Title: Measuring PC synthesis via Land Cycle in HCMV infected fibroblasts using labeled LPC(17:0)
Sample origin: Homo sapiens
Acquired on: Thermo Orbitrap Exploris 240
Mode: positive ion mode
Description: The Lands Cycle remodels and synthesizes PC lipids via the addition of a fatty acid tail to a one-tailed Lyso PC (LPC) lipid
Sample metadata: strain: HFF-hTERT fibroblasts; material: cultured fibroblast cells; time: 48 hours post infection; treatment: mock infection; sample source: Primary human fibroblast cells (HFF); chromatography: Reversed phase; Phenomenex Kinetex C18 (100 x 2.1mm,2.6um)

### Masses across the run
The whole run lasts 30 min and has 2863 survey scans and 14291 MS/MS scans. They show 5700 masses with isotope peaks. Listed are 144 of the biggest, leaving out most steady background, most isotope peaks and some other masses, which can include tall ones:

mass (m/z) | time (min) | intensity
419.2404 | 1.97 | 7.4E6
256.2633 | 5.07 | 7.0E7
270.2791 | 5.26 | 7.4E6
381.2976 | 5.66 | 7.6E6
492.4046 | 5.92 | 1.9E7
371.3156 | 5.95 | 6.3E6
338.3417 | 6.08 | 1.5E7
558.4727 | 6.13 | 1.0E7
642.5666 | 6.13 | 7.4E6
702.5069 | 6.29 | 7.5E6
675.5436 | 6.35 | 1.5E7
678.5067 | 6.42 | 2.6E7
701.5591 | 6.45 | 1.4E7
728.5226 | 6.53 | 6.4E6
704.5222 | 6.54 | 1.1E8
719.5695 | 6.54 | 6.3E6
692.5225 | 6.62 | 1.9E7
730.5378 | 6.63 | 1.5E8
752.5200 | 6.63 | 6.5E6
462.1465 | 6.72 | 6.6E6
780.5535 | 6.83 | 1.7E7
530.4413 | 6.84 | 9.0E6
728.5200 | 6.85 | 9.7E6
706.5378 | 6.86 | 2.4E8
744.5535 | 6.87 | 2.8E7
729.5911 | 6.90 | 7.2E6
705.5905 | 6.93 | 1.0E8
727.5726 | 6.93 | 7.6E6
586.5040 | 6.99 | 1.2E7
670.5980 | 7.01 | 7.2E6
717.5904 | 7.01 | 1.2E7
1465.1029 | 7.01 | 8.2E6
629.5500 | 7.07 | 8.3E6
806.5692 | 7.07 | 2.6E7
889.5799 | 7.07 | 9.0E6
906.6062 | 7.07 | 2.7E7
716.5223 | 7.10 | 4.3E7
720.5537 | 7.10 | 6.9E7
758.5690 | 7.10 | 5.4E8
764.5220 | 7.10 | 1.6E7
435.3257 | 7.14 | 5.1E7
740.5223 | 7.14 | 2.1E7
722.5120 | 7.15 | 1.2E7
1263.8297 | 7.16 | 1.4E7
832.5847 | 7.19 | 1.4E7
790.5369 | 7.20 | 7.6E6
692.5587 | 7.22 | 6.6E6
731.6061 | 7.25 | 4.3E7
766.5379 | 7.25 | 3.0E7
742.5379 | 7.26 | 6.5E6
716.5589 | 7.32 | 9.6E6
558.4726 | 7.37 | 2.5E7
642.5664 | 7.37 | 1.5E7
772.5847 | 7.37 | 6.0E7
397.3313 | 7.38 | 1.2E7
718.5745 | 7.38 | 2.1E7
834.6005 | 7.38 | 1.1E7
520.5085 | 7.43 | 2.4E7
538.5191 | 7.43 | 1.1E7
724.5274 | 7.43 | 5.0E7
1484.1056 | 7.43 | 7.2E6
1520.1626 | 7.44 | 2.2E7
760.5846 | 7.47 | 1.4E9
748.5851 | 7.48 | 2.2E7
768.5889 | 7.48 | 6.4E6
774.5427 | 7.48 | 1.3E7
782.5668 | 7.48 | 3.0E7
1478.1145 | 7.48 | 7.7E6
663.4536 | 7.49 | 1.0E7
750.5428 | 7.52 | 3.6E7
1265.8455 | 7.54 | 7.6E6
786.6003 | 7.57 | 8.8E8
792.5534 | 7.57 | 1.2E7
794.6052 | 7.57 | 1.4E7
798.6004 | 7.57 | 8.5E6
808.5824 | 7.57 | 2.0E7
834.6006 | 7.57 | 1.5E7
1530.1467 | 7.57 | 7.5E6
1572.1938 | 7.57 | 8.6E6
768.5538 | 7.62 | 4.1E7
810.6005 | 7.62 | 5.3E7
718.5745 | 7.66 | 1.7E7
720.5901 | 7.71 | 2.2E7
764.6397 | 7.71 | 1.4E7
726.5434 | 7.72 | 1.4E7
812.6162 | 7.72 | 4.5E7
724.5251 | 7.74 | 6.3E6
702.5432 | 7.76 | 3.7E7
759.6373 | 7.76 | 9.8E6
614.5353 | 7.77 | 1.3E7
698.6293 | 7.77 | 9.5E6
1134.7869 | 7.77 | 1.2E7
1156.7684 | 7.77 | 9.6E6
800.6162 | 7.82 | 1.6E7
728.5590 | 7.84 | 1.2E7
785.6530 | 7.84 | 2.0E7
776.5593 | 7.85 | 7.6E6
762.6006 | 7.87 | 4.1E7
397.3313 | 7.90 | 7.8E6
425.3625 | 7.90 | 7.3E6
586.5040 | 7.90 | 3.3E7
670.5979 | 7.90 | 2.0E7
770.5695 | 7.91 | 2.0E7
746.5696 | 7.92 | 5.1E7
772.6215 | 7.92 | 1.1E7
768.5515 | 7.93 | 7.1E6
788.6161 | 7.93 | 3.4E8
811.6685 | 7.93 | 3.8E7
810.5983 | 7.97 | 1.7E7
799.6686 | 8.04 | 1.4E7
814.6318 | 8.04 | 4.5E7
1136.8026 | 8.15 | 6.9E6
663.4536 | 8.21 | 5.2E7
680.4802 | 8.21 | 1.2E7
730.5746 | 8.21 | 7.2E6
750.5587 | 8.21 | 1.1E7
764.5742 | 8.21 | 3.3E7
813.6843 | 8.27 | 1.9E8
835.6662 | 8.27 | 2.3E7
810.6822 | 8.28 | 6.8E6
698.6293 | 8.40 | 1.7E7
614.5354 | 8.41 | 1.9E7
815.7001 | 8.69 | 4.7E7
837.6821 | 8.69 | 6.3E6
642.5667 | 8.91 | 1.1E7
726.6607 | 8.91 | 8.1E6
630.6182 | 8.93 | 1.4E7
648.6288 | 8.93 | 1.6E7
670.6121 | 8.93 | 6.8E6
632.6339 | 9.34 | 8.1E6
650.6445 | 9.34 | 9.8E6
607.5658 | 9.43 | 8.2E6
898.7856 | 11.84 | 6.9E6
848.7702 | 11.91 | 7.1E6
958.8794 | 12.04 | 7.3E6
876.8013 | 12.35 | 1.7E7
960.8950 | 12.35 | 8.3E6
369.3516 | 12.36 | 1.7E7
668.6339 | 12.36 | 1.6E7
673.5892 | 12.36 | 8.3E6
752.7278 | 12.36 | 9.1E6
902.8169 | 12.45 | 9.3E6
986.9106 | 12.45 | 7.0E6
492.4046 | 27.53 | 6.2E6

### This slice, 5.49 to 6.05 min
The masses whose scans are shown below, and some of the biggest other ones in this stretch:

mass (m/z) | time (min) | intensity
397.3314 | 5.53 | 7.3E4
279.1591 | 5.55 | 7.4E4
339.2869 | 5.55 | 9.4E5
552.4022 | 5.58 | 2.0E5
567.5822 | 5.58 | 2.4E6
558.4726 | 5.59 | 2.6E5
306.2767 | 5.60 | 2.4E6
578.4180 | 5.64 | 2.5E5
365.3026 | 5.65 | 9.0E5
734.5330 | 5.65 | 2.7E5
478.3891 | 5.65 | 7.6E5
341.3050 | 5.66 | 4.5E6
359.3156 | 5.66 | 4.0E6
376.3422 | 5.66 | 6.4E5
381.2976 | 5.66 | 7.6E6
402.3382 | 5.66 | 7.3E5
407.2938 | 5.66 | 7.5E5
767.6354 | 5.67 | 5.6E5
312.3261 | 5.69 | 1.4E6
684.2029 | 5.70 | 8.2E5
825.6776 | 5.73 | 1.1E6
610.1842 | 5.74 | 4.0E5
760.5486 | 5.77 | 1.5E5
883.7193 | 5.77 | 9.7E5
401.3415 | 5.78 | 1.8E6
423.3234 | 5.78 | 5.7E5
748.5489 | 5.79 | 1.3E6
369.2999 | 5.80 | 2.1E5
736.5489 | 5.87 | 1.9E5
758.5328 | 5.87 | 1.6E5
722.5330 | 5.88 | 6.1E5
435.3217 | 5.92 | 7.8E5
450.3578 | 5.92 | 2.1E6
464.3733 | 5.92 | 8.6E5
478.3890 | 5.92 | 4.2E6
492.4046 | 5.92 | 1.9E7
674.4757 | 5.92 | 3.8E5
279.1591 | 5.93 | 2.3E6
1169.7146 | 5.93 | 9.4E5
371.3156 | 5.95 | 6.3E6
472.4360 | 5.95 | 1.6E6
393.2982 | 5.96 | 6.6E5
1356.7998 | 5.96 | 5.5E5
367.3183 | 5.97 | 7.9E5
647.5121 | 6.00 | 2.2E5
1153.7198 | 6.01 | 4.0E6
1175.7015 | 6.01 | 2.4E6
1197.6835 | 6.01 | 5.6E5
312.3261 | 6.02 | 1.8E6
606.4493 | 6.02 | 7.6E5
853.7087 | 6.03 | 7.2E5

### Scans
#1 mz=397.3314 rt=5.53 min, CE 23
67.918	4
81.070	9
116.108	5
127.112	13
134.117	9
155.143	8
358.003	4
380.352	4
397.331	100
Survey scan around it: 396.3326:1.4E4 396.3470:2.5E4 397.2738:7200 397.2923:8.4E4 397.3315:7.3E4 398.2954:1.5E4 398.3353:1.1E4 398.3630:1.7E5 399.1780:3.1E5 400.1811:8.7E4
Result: Assigned product ions: 155.143 C10H19O+, 127.112 C8H15O+, 81.070 C6H9+. Ion formula probably C24H45O4+. The spectrum may be mixed.

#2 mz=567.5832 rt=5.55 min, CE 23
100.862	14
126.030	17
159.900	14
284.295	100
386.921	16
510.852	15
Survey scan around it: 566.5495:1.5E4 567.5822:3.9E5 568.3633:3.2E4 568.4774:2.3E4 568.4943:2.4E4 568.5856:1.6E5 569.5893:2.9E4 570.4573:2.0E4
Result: Ion formula probably C36H75N2O2+. This scan alone may not settle the call.

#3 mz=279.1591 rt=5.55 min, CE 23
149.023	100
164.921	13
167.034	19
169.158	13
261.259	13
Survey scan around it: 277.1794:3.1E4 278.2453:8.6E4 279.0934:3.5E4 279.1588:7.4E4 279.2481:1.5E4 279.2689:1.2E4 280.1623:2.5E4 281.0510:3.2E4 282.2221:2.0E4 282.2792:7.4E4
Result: Ion C16H23O4+, likely [M+H]+ of C16H22O4; structure open. Likely class: Benzene and substituted derivatives.

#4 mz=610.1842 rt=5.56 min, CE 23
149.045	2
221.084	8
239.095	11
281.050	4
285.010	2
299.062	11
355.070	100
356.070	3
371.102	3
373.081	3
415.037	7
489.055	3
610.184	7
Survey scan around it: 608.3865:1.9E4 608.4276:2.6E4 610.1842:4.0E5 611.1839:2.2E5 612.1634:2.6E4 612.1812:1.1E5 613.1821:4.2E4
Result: Likely siloxane background ion.

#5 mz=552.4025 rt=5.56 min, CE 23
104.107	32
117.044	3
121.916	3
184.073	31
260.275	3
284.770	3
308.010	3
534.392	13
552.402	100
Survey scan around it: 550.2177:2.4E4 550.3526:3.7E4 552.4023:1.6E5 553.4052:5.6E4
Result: Assigned ions: 184.073 C5H15NO4P+, 104.107 C5H14NO+. lysophosphatidylcholine; LPC 20:0; C28H58NO7P; [M+H]+.

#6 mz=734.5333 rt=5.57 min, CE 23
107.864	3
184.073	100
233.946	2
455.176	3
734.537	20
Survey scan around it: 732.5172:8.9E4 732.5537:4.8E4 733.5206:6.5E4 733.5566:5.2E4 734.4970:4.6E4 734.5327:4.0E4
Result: Likely the lipid PS O-33:1 (C39H76NO9P, [M+H]+). The spectrum may be mixed.

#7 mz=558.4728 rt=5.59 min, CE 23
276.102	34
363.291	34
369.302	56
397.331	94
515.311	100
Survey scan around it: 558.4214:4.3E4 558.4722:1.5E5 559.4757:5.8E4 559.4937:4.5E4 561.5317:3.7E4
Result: Ion formula probably C32H64NO6+.

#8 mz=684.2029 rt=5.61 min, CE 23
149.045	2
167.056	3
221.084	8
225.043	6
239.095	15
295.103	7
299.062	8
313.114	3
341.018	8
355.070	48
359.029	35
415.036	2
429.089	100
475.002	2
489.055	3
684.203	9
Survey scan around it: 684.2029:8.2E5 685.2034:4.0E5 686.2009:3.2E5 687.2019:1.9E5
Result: Likely siloxane background ion.

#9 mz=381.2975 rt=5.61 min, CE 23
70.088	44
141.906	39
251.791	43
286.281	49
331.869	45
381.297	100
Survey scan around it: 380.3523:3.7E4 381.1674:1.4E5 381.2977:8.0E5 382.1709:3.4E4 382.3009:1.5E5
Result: Ion formula probably C21H42NaO4+. This ion alone may not settle the call. Some main peaks are unassigned, so the spectrum may be mixed.

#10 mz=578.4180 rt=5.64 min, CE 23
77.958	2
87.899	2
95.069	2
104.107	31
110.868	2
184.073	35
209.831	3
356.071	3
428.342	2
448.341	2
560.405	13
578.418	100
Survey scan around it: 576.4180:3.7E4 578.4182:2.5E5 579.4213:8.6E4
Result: lysophosphatidylcholine; LPC 22:1; C30H60NO7P; [M+H]+. The chain is known only by its carbons and double bonds.

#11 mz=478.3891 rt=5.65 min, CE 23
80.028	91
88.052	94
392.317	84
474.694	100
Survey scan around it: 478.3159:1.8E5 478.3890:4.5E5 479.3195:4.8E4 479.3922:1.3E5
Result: Ion formula probably C29H52NO4+.

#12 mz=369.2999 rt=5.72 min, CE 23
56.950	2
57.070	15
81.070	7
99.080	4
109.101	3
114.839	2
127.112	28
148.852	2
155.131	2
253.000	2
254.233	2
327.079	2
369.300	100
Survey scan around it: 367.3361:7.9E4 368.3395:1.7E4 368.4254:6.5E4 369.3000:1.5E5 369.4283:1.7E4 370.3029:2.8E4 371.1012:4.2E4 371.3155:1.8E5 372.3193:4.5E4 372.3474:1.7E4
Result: The ion is C22H41O4+.

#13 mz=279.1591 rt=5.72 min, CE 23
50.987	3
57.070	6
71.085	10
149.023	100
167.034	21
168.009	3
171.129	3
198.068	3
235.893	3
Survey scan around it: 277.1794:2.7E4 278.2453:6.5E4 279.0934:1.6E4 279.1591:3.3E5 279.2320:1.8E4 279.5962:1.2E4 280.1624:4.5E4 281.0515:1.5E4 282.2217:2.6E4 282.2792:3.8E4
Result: The ion is C16H23O4+. Likely class: Benzene and substituted derivatives.

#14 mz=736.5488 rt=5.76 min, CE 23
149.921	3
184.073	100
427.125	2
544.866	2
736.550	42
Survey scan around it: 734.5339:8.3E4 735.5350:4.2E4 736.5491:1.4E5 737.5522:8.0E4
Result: Likely the lipid PS O-33:0 (C39H78NO9P, [M+H]+).

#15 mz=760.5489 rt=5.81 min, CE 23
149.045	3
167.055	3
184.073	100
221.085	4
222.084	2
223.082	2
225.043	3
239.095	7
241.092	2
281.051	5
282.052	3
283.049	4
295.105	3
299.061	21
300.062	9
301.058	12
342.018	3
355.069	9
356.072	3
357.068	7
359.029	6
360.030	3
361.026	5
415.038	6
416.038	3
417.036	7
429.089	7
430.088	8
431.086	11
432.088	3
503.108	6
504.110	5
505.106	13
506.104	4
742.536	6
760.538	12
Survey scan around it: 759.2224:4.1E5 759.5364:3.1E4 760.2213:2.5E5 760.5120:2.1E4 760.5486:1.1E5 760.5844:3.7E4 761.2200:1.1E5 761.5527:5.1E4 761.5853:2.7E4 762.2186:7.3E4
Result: Ion C41H79NO9P+, likely [M+H]+ of C41H78NO9P; structure open. Likely class: Glycerophospholipids. The spectrum may be mixed.

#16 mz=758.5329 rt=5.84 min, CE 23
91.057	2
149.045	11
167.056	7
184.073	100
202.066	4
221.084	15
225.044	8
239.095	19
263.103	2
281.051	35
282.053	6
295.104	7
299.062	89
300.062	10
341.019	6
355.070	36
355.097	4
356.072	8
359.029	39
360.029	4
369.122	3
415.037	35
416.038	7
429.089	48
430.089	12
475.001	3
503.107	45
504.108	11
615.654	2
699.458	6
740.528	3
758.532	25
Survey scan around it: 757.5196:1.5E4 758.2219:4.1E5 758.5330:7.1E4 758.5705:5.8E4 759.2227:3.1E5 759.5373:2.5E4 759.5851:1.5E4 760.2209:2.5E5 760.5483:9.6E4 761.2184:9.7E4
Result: Appears at about the same time as scan 14, and together they fit one molecule, C39H78NO9P, as [M+H]+ there and [M+Na]+ here. From this scan alone: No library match. No confident formula. The spectrum may be mixed.

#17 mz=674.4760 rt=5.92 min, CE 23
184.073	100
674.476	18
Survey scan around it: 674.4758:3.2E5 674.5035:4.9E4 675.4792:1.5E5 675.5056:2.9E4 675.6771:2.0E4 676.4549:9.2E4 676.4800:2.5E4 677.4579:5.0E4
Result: Lipid: PC 28:2 (C36H68NO8P, [M+H]+).

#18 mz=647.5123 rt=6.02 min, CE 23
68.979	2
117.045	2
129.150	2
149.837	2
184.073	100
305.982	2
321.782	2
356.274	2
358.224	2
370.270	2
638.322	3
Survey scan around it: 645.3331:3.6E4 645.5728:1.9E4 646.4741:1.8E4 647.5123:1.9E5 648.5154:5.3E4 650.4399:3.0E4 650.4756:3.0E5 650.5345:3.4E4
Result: Level 3: SM 30:1;O2 | C35H71N2O6P | [M+H]+.

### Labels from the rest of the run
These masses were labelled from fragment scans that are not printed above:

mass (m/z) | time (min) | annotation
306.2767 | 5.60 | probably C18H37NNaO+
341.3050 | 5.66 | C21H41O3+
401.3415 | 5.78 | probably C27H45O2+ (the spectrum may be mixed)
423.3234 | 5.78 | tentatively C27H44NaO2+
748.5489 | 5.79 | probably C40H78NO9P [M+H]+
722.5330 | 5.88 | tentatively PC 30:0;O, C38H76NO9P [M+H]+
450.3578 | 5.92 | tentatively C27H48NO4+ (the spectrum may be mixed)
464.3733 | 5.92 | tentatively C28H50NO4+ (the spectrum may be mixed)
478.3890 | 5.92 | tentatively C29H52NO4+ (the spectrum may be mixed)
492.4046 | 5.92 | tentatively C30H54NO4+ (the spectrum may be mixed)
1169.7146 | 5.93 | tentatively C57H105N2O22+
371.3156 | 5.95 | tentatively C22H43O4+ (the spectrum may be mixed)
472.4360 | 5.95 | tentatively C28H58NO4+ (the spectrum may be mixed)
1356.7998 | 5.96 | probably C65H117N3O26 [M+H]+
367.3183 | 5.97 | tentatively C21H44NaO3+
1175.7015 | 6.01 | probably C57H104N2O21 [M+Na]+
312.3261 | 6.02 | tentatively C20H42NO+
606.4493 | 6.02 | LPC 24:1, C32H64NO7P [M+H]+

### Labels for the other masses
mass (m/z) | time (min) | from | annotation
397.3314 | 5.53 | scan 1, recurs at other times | tentatively C24H45O4+ (the spectrum may be mixed) (perhaps background, or a peak's tail)
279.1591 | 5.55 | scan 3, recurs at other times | probably C16H22O4 [M+H]+ (perhaps background, or a peak's tail)
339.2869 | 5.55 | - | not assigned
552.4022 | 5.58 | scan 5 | LPC 20:0, C28H58NO7P [M+H]+
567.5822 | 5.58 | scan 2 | tentatively C36H75N2O2+
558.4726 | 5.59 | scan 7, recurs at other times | tentatively C32H64NO6+ (perhaps background, or a peak's tail)
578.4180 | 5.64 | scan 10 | LPC 22:1, C30H60NO7P [M+H]+
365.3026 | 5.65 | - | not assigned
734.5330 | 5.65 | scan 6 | likely PS O-33:1, C39H76NO9P [M+H]+ (the spectrum may be mixed)
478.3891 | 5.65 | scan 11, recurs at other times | tentatively C29H52NO4+ (perhaps background, or a peak's tail)
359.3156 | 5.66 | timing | probably [M+H]+ of the molecule that gives 381.2976 (tentatively C21H42O4)
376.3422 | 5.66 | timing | probably [M+NH4]+ of the molecule that gives 381.2976 (tentatively C21H42O4)
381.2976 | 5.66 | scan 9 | tentatively C21H42NaO4+ (the spectrum may be mixed), which with 359.3156 and 376.3422 fits [M+Na]+ of C21H42O4
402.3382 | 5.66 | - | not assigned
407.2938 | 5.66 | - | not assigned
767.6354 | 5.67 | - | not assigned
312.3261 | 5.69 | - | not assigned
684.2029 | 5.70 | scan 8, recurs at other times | probably a siloxane background ion (perhaps background, or a peak's tail)
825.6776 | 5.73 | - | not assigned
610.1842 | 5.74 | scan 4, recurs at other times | probably a siloxane background ion (perhaps background, or a peak's tail)
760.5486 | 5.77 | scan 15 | probably C41H78NO9P [M+H]+ (the spectrum may be mixed)
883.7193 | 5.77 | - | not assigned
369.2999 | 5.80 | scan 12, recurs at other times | C22H41O4+ (perhaps background, or a peak's tail)
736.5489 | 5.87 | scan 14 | likely PS O-33:0, C39H78NO9P [M+H]+
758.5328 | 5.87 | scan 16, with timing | probably [M+Na]+ of the molecule that gives 736.5489 (likely PS O-33:0)
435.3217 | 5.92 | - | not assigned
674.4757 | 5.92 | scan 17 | PC 28:2, C36H68NO8P [M+H]+
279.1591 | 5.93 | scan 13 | C16H23O4+
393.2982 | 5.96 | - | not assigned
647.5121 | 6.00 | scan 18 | SM 30:1;O2, C35H71N2O6P [M+H]+
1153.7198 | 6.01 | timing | probably [M+H]+ of the molecule that gives 1175.7015 (C57H104N2O21)
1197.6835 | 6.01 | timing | probably [M+2Na-H]+ of the molecule that gives 1175.7015 (C57H104N2O21)
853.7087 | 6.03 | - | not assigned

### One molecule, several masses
- At 5.66 min, 3 masses probably come from one molecule, C21H42O4: 381.2976 [M+Na]+, 359.3156 [M+H]+ and 376.3422 [M+NH4]+.
- At 5.87 min, 2 masses probably come from one molecule, likely PS O-33:0 (C39H78NO9P): 736.5489 [M+H]+ and 758.5328 [M+Na]+.
- At 6.01 min, 3 masses probably come from one molecule, C57H104N2O21: 1175.7015 [M+Na]+, 1153.7198 [M+H]+ and 1197.6835 [M+2Na-H]+.